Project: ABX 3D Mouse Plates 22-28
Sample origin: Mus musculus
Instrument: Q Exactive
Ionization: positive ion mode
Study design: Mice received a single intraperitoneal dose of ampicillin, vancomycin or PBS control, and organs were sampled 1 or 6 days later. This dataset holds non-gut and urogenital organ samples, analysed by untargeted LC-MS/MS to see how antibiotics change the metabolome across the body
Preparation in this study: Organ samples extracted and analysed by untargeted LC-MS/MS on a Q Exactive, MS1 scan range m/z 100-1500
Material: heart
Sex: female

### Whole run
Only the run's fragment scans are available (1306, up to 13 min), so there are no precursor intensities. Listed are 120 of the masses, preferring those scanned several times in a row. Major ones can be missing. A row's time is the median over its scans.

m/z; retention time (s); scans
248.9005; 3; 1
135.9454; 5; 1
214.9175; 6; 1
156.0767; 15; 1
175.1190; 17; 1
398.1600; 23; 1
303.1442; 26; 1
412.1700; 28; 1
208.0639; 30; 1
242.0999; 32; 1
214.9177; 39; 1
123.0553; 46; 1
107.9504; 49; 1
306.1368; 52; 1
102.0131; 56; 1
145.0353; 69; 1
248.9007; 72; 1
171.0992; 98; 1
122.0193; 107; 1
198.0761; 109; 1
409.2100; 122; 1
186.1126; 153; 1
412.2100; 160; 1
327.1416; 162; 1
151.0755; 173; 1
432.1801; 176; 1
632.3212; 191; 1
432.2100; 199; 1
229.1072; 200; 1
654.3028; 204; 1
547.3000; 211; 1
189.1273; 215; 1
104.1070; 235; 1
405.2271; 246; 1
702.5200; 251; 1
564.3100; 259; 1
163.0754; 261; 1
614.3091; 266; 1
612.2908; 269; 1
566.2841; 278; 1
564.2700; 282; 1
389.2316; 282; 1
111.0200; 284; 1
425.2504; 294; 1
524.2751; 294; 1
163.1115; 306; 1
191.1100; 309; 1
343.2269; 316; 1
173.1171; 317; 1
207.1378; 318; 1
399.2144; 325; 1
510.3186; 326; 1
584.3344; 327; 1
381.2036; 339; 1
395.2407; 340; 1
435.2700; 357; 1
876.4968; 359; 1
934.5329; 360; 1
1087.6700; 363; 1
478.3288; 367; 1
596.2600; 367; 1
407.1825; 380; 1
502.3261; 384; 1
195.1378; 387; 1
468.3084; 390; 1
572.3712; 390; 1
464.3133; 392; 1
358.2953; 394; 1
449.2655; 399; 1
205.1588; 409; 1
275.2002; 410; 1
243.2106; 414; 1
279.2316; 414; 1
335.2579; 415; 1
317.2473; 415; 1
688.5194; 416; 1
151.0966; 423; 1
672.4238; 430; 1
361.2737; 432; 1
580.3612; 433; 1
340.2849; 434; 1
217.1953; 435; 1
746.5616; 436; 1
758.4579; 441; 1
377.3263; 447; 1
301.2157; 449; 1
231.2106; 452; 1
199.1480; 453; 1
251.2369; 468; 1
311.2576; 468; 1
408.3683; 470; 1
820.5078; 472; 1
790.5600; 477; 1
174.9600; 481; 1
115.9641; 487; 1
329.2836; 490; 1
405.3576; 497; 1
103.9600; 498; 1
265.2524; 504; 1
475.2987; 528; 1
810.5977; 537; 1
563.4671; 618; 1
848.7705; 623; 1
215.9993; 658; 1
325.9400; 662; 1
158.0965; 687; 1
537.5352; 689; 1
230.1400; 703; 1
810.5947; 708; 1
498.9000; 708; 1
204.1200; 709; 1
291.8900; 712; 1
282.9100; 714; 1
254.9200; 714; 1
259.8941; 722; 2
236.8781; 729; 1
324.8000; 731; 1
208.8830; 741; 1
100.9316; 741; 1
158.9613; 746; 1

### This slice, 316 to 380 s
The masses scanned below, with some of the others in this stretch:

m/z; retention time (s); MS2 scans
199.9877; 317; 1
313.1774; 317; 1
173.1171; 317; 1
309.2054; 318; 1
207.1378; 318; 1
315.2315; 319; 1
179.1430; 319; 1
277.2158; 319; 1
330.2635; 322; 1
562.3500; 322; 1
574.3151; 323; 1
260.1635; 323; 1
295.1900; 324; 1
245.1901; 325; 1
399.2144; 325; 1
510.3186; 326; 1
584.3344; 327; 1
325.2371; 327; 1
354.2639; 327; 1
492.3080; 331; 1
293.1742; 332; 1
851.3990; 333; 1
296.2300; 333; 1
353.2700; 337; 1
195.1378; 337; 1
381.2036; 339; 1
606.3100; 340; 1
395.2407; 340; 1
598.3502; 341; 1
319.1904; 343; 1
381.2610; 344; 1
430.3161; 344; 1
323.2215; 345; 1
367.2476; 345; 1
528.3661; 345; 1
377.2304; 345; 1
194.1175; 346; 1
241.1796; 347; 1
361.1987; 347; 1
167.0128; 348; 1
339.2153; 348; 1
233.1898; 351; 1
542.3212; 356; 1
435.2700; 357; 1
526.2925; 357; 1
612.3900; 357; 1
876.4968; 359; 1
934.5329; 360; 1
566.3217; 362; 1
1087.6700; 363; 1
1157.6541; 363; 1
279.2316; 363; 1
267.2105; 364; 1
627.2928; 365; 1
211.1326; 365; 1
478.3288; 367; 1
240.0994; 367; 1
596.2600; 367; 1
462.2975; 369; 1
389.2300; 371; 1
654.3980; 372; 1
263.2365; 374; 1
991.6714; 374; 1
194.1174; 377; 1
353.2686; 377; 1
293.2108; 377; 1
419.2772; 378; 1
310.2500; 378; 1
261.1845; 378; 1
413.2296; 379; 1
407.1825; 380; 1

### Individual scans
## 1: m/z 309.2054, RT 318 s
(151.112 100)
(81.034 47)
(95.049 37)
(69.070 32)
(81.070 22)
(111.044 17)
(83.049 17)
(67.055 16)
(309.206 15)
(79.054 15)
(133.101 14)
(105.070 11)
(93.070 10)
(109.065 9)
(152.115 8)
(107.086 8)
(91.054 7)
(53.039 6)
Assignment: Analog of FA 18:3;O; mass difference +13.9793, +O -H2. Formula C18H28O4, [M+H]+. Treat the relationship as a lead only.
Peak formulas, by exact mass:
- 67.055 C5H7+
- 69.070 C5H9+
- 79.054 C6H7+
- 81.034 C5H5O+
- 81.070 C6H9+
- 83.049 C5H7O+
- 91.054 C7H7+
- 93.070 C7H9+
- 95.049 C6H7O+
- 105.070 C8H9+
- 107.086 C8H11+
- 109.065 C7H9O+
- 111.044 C6H7O2+
- 133.101 C10H13+
- 151.112 C10H15O+
- 309.206 C18H29O4+ precursor

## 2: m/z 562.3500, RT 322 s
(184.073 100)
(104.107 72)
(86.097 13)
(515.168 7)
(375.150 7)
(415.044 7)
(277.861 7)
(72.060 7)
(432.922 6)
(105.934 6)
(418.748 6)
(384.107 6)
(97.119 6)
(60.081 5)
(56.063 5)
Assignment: The ion is C26H54NNaO8P+. Another ion of the same compound would help confirm this. Estimated probability 0.91.
Peak formulas, by exact mass:
- 60.081 C3H10N+
- 86.097 C5H12N+
- 104.107 C5H14NO+

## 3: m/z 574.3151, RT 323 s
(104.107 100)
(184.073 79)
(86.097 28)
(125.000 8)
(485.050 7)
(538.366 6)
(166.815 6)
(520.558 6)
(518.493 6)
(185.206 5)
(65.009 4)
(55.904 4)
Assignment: Likely formula C28H48NO9P ([M+H]+, ion C28H49NO9P+). Estimated probability 0.89.
Peak formulas, by exact mass:
- 86.097 C5H12N+
- 104.107 C5H14NO+
- 125.000 C2H6O4P+
- 184.073 C5H15NO4P+

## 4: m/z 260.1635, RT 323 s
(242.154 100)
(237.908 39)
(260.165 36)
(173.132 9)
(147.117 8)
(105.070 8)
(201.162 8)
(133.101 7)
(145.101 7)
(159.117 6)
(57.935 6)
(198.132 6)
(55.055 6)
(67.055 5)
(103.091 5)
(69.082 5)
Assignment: Likely formula C16H21NO2 ([M+H]+, ion C16H22NO2+). Estimated probability 0.75.
Candidates for C16H21NO2 [M+H]+, with the chance of each:
- 8-(1H-indol-3-yl)octanoic acid, O=C(O)CCCCCCCc1c[nH]c2ccccc12: 0.31
- 8-(1H-indol-2-yl)octanoic acid, O=C(O)CCCCCCCc1cc2ccccc2[nH]1: 0.15
- 8-indol-1-yloctanoic acid, O=C(O)CCCCCCCn1ccc2ccccc21: 0.06
- other: 0.48
Peak formulas, by exact mass:
- 55.055 C4H7+
- 67.055 C5H7+
- 105.070 C8H9+
- 133.101 C10H13+
- 145.101 C11H13+
- 147.117 C11H15+
- 159.117 C12H15+
- 173.132 C13H17+ loss of C3H5NO2
- 242.154 C16H20NO+ loss of H2O
- 260.165 C16H22NO2+ precursor

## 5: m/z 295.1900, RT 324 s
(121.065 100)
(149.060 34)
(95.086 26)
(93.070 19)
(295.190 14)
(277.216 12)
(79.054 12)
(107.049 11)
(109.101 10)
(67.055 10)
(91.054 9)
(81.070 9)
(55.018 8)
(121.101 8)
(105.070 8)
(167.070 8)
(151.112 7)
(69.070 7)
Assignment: The ion is C17H27O4+. Estimated probability 0.94.
Peak formulas, by exact mass:
- 55.018 C3H3O+
- 67.055 C5H7+
- 69.070 C5H9+
- 79.054 C6H7+
- 81.070 C6H9+
- 91.054 C7H7+
- 93.070 C7H9+
- 95.086 C7H11+
- 105.070 C8H9+
- 107.049 C7H7O+
- 109.101 C8H13+
- 121.065 C8H9O+
- 121.101 C9H13+
- 149.060 C9H9O2+
- 151.112 C10H15O+
- 167.070 C9H11O3+
- 295.190 C17H27O4+ precursor

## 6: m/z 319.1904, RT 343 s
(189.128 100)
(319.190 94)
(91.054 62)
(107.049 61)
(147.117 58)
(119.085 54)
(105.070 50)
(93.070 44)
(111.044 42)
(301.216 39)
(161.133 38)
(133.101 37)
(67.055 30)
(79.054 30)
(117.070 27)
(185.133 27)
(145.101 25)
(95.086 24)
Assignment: The ion is C19H27O4+. Estimated probability 0.99.
Peak formulas, by exact mass:
- 67.055 C5H7+
- 79.054 C6H7+
- 91.054 C7H7+
- 93.070 C7H9+
- 95.086 C7H11+
- 105.070 C8H9+
- 107.049 C7H7O+
- 111.044 C6H7O2+
- 117.070 C9H9+
- 119.085 C9H11+
- 133.101 C10H13+
- 145.101 C11H13+
- 147.117 C11H15+
- 161.133 C12H17+
- 185.133 C14H17+
- 189.128 C13H17O+
- 319.190 C19H27O4+ precursor

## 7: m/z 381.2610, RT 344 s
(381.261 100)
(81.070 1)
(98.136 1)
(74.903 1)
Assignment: Best ion formula, uncertain: C20H38NaO5+. Another ion of the same compound would help confirm this.

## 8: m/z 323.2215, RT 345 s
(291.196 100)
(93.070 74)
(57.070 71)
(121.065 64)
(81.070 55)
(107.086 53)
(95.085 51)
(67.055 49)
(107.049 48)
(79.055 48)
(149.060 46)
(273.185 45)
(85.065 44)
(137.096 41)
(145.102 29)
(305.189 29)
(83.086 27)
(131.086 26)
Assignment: Tentatively the lipid FA 18:4;O2 methyl ester (C19H30O4, [M+H]+). Estimated probability 0.56.
Peak formulas, by exact mass:
- 57.070 C4H9+
- 67.055 C5H7+
- 79.055 C6H7+
- 81.070 C6H9+
- 83.086 C6H11+
- 85.065 C5H9O+
- 93.070 C7H9+
- 95.085 C7H11+
- 107.049 C7H7O+
- 107.086 C8H11+
- 121.065 C8H9O+
- 131.086 C10H11+
- 137.096 C9H13O+
- 145.102 C11H13+
- 149.060 C9H9O2+
- 273.185 C18H25O2+
- 291.196 C18H27O3+ loss of CH4O

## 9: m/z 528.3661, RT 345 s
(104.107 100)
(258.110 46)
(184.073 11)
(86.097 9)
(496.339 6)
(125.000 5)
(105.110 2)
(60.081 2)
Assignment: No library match. Ranked ion formulas (unconfirmed): C25H55NO8P+, score 0.43. Small ions: 104.107 C5H14NO+, 86.097 C5H12N+.

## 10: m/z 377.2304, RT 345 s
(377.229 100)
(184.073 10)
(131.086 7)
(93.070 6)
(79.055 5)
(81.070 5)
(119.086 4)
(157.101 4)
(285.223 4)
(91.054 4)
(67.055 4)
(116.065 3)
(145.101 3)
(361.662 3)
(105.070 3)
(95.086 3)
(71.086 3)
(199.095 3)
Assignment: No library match. No formula scored well. Small ions: 157.101 C12H13+, 145.101 C11H13+, 131.086 C10H11+, 119.086 C9H11+, 105.070 C8H9+, 95.086 C7H11+, 93.070 C7H9+, 91.054 C7H7+, 81.070 C6H9+, 79.055 C6H7+, 71.086 C5H11+, 67.055 C5H7+.

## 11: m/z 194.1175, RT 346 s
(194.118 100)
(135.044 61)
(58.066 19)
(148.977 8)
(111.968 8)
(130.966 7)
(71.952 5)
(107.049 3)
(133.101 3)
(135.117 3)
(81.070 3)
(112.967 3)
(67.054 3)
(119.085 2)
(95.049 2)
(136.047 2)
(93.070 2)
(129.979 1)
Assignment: Tentatively (4-carboxyphenyl)methyl-trimethylazanium, C[N+](C)(C)Cc1ccc(C(=O)O)cc1 (C11H16NO2, [M]+). Estimated probability 0.51.
Candidates for C11H16NO2 [M]+, with the chance of each:
- (4-carboxyphenyl)methyl-trimethylazanium, C[N+](C)(C)Cc1ccc(C(=O)O)cc1: 0.51
- other: 0.49
Peak formulas, by exact mass:
- 58.066 C3H8N+
- 67.054 C5H7+
- 81.070 C6H9+
- 107.049 C7H7O+ loss of C4H9NO
- 133.101 C10H13+ loss of CH3NO2
- 135.044 C8H7O2+ loss of C3H9N
- 135.117 C10H15+ loss of CHNO2
- 194.118 C11H16NO2+ precursor

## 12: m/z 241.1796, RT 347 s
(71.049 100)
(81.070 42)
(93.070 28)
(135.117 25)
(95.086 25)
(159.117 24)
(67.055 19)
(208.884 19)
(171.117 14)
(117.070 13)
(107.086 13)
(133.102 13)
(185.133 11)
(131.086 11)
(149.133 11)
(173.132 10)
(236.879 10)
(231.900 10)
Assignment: Likely formula C14H24O3 ([M+H]+, ion C14H25O3+). Estimated probability 0.83.
Candidates for C14H24O3 [M+H]+, with the chance of each:
- methyl 12-methoxydodeca-9,11-dienoate, COC=CC=CCCCCCCCC(=O)OC: 0.20
- other: 0.80
Peak formulas, by exact mass:
- 67.055 C5H7+
- 71.049 C4H7O+
- 81.070 C6H9+
- 93.070 C7H9+
- 95.086 C7H11+
- 107.086 C8H11+
- 117.070 C9H9+
- 131.086 C10H11+
- 135.117 C10H15+
- 149.133 C11H17+ loss of C3H8O3
- 159.117 C12H15+
- 171.117 C13H15+
- 173.132 C13H17+

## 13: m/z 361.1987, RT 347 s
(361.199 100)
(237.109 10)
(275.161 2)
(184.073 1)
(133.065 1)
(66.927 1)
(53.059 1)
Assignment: Best ion formula, uncertain: C19H30NaO5+. Estimated probability 0.59.
Peak formulas, by exact mass:
- 133.065 C9H9O+
- 237.109 C11H18NaO4+
- 361.199 C19H30NaO5+ precursor

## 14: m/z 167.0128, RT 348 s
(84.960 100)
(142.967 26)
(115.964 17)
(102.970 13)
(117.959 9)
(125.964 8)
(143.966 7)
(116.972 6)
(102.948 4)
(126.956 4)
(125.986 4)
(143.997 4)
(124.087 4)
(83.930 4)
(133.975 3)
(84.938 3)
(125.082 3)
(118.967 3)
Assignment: Likely inorganic or metal-containing ion. Estimated probability 0.80.

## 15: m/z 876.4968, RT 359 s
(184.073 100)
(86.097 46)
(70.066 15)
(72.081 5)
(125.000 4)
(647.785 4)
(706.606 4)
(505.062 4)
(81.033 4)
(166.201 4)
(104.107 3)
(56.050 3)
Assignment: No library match. No formula scored well. Small ions: 86.097 C5H12N+, 70.066 C4H8N+.

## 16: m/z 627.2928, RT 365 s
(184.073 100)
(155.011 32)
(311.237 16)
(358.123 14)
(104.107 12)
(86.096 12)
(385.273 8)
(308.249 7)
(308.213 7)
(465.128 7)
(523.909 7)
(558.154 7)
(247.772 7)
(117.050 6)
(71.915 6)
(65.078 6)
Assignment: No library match. No formula scored well. Small ions: 104.107 C5H14NO+, 86.096 C5H12N+.

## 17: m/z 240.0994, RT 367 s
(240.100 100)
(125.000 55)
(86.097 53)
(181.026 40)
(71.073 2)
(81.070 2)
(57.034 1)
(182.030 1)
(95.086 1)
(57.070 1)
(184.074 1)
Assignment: Tentatively C[N+](C)(C)CCOP(=O)(O)OCCC=O or a related isomer (C8H19NO5P, [M]+). Estimated probability 0.50.
Peak formulas, by exact mass:
- 86.097 C5H12N+
- 125.000 C2H6O4P+
- 181.026 C5H10O5P+ loss of C3H9N
- 240.100 C8H19NO5P+ precursor

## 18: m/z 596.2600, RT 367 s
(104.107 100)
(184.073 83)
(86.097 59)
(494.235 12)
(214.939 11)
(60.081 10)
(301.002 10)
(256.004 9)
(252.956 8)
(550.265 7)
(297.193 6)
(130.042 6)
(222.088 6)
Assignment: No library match. No formula scored well. Small ions: 104.107 C5H14NO+, 86.097 C5H12N+, 60.081 C3H10N+.

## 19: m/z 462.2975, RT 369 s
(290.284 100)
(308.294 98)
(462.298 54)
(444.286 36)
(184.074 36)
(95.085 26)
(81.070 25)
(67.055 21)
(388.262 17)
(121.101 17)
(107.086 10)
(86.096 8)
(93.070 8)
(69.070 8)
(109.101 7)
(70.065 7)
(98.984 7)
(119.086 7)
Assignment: Likely the lipid LPE O-18:3 (C23H44NO6P, [M+H]+). Estimated probability 0.82.
Peak formulas, by exact mass:
- 67.055 C5H7+
- 69.070 C5H9+
- 70.065 C4H8N+
- 81.070 C6H9+
- 86.096 C5H12N+
- 93.070 C7H9+
- 95.085 C7H11+
- 98.984 H4O4P+
- 107.086 C8H11+
- 109.101 C8H13+
- 119.086 C9H11+
- 121.101 C9H13+
- 184.074 C5H15NO4P+
- 290.284 C20H36N+
- 308.294 C20H38NO+
- 388.262 C20H39NO4P+ loss of C3H6O2
- 444.286 C23H43NO5P+ loss of H2O
- 462.298 C23H45NO6P+ precursor

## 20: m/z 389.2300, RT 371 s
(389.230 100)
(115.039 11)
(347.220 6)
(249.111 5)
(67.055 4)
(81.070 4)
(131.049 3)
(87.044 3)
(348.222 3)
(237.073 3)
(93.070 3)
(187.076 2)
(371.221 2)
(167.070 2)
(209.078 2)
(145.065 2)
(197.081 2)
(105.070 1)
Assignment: Best ion formula, uncertain: C21H34NaO5+. Estimated probability 0.84.
Candidates for C21H34O5 [M+Na]+, with the chance of each:
- CC12CCC(O)CC1CCC1C2C(O)CC2(C)C1CCC2(O)C(=O)CO: 0.22
- CCCCCC(O)C=CC1CC2OCC(O2)C1CC=CCCCC(=O)O: 0.05
- CCCCCC(O)C=CC1C(O)CC2OC(=CCCCCC(=O)O)CC21: 0.04
- other: 0.69
Peak formulas, by exact mass:
- 67.055 C5H7+
- 81.070 C6H9+
- 87.044 C4H7O2+
- 93.070 C7H9+
- 105.070 C8H9+
- 115.039 C5H7O3+
- 131.049 C9H7O+
- 145.065 C10H9O+
- 167.070 C9H11O3+
- 187.076 C12H11O2+
- 197.081 C10H13O4+
- 209.078 C9H14NaO4+
- 237.073 C10H14NaO5+
- 249.111 C12H18NaO4+
- 347.220 C19H32NaO4+ loss of C2H2O
- 389.230 C21H34NaO5+ precursor

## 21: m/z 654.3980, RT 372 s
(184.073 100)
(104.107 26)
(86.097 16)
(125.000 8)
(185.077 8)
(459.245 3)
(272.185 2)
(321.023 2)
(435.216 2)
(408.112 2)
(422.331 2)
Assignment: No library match. No formula scored well. Small ions: 104.107 C5H14NO+, 86.097 C5H12N+.

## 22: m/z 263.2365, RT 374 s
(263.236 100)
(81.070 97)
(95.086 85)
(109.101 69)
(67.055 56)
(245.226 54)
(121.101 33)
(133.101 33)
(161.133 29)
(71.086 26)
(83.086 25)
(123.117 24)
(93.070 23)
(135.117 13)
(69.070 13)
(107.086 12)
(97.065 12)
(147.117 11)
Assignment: The ion is C18H31O+. Estimated probability 1.00. Likely class: Fatty Acyls.
Peak formulas, by exact mass:
- 67.055 C5H7+
- 69.070 C5H9+
- 71.086 C5H11+
- 81.070 C6H9+
- 83.086 C6H11+
- 93.070 C7H9+
- 95.086 C7H11+
- 97.065 C6H9O+
- 107.086 C8H11+
- 109.101 C8H13+
- 121.101 C9H13+
- 123.117 C9H15+
- 133.101 C10H13+
- 135.117 C10H15+
- 147.117 C11H15+
- 161.133 C12H17+
- 245.226 C18H29+ loss of H2O
- 263.236 C18H31O+ precursor

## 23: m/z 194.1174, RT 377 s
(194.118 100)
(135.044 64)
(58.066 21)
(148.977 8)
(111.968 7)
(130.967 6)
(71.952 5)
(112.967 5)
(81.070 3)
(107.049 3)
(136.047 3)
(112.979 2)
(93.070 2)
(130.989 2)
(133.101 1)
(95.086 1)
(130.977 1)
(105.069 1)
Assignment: Tentatively (4-carboxyphenyl)methyl-trimethylazanium, C[N+](C)(C)Cc1ccc(C(=O)O)cc1 (C11H16NO2, [M]+). Estimated probability 0.51.
Candidates for C11H16NO2 [M]+, with the chance of each:
- (4-carboxyphenyl)methyl-trimethylazanium, C[N+](C)(C)Cc1ccc(C(=O)O)cc1: 0.51
- other: 0.49
Peak formulas, by exact mass:
- 58.066 C3H8N+
- 81.070 C6H9+
- 107.049 C7H7O+ loss of C4H9NO
- 135.044 C8H7O2+ loss of C3H9N
- 194.118 C11H16NO2+ precursor

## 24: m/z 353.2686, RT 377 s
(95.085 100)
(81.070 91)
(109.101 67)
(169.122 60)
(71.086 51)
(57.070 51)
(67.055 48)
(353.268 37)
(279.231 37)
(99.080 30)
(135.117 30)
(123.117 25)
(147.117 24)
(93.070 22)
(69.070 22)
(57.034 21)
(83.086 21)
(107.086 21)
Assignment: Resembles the [M+H-H2O]+ spectrum of FA 18:1;O2 (m/z 297.2424); the precursor differs by +C3H4O. That gives C21H37O4+. Treat the relationship as a lead only.
Peak formulas, by exact mass:
- 57.070 C4H9+
- 67.055 C5H7+
- 69.070 C5H9+
- 71.086 C5H11+
- 81.070 C6H9+
- 83.086 C6H11+
- 93.070 C7H9+
- 95.085 C7H11+
- 99.080 C6H11O+
- 107.086 C8H11+
- 109.101 C8H13+
- 123.117 C9H15+
- 135.117 C10H15+
- 147.117 C11H15+
- 169.122 C10H17O2+
- 353.268 C21H37O4+ precursor

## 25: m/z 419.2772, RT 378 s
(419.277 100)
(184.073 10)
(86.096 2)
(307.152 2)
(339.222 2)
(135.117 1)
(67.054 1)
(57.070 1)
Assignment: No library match. No formula scored well. Small ions: 135.117 C10H15+, 86.096 C5H12N+, 67.054 C5H7+, 57.070 C4H9+.

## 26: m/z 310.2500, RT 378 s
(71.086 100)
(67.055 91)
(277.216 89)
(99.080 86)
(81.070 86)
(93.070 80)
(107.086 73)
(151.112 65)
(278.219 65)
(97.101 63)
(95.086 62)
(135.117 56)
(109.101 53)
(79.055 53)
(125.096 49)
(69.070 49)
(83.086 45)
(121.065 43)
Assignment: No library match. No formula scored well. Small ions: 151.112 C10H15O+, 135.117 C10H15+, 125.096 C8H13O+, 121.065 C8H9O+, 109.101 C8H13+, 107.086 C8H11+, 99.080 C6H11O+, 97.101 C7H13+, 95.086 C7H11+, 93.070 C7H9+, 83.086 C6H11+, 81.070 C6H9+, 79.055 C6H7+, 71.086 C5H11+, 69.070 C5H9+, 67.055 C5H7+.

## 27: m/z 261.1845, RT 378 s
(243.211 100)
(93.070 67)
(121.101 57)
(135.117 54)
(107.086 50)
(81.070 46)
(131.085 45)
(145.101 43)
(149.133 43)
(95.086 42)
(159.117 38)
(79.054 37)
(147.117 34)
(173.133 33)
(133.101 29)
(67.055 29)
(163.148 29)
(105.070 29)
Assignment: The ion is C17H25O2+. Estimated probability 1.00.
Peak formulas, by exact mass:
- 67.055 C5H7+
- 79.054 C6H7+
- 81.070 C6H9+
- 93.070 C7H9+
- 95.086 C7H11+
- 105.070 C8H9+
- 107.086 C8H11+
- 121.101 C9H13+
- 131.085 C10H11+
- 133.101 C10H13+
- 135.117 C10H15+
- 145.101 C11H13+
- 147.117 C11H15+
- 149.133 C11H17+
- 159.117 C12H15+
- 163.148 C12H19+ loss of C5H6O2
- 173.133 C13H17+ loss of C4H8O2

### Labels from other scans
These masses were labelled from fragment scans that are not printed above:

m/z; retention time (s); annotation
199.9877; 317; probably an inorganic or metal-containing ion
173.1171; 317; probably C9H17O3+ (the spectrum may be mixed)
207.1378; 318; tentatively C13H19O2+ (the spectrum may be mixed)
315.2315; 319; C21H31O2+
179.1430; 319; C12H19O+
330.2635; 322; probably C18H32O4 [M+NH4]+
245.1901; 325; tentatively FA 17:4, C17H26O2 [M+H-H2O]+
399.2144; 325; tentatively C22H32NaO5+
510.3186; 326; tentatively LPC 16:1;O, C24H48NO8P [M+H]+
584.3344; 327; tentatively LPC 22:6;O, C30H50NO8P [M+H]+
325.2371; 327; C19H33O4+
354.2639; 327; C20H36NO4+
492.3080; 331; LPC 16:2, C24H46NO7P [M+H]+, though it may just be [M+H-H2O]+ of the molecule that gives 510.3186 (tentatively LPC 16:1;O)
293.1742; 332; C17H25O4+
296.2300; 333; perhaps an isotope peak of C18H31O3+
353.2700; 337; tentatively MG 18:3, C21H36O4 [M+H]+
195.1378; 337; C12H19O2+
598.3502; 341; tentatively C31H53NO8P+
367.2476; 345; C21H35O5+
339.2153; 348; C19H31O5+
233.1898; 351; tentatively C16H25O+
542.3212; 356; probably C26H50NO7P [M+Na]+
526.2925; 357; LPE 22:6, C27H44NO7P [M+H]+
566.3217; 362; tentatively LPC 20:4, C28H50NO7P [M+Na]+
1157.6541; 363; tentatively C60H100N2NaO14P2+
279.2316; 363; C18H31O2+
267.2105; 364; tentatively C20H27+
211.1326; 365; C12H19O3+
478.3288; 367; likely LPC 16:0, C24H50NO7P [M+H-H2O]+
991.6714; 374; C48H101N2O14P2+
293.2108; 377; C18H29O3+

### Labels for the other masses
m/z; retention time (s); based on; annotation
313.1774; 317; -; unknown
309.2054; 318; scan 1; probably C18H28O4 [M+H]+
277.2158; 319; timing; probably [M+H-2H2O]+ of the molecule that gives 330.2635 (C18H32O4)
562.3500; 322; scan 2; probably C26H54NNaO8P+
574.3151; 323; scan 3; probably C28H48NO9P [M+H]+
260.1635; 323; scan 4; probably C16H21NO2 [M+H]+
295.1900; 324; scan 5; C17H27O4+
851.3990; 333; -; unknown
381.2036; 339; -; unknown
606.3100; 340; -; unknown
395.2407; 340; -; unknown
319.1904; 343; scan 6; C19H27O4+
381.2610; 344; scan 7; tentatively C20H38NaO5+
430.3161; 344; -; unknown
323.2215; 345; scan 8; tentatively FA 18:4;O2 methyl ester, C19H30O4 [M+H]+
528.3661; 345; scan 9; unknown
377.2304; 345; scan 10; unknown
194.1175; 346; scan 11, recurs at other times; tentatively (4-carboxyphenyl)methyl-trimethylazanium, C11H16NO2 [M]+, usually a lab contaminant (perhaps background, or a peak's tail)
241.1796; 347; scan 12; probably C14H24O3 [M+H]+
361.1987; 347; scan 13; tentatively C19H30NaO5+
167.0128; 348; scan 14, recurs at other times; probably an inorganic or metal-containing ion (perhaps background, or a peak's tail)
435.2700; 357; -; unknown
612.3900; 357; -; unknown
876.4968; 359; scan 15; unknown
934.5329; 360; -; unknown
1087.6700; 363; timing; probably [2M+H]+ of the molecule that gives 566.3217 (tentatively LPC 20:4)
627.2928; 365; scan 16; unknown
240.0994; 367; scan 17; tentatively C[N+](C)(C)CCOP(=O)(O)OCCC=O or an isomer, C8H19NO5P [M]+
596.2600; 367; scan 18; unknown
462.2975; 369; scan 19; likely LPE O-18:3, C23H44NO6P [M+H]+
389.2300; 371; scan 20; tentatively C21H34NaO5+
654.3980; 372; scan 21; unknown
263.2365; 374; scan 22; C18H31O+
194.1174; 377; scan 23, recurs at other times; tentatively (4-carboxyphenyl)methyl-trimethylazanium, C11H16NO2 [M]+, usually a lab contaminant (perhaps background, or a peak's tail)
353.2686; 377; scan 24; C21H37O4+
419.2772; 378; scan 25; unknown
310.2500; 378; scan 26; unknown
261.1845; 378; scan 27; C17H25O2+
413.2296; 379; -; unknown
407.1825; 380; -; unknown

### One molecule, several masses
- At 322 s, 2 masses probably come from one molecule, C18H32O4: 330.2635 [M+NH4]+ and 277.2158 [M+H-2H2O]+.
- At 362 s, 2 masses probably come from one molecule, tentatively LPC 20:4 (C28H50NO7P): 566.3217 [M+Na]+ and 1087.6700 [2M+H]+.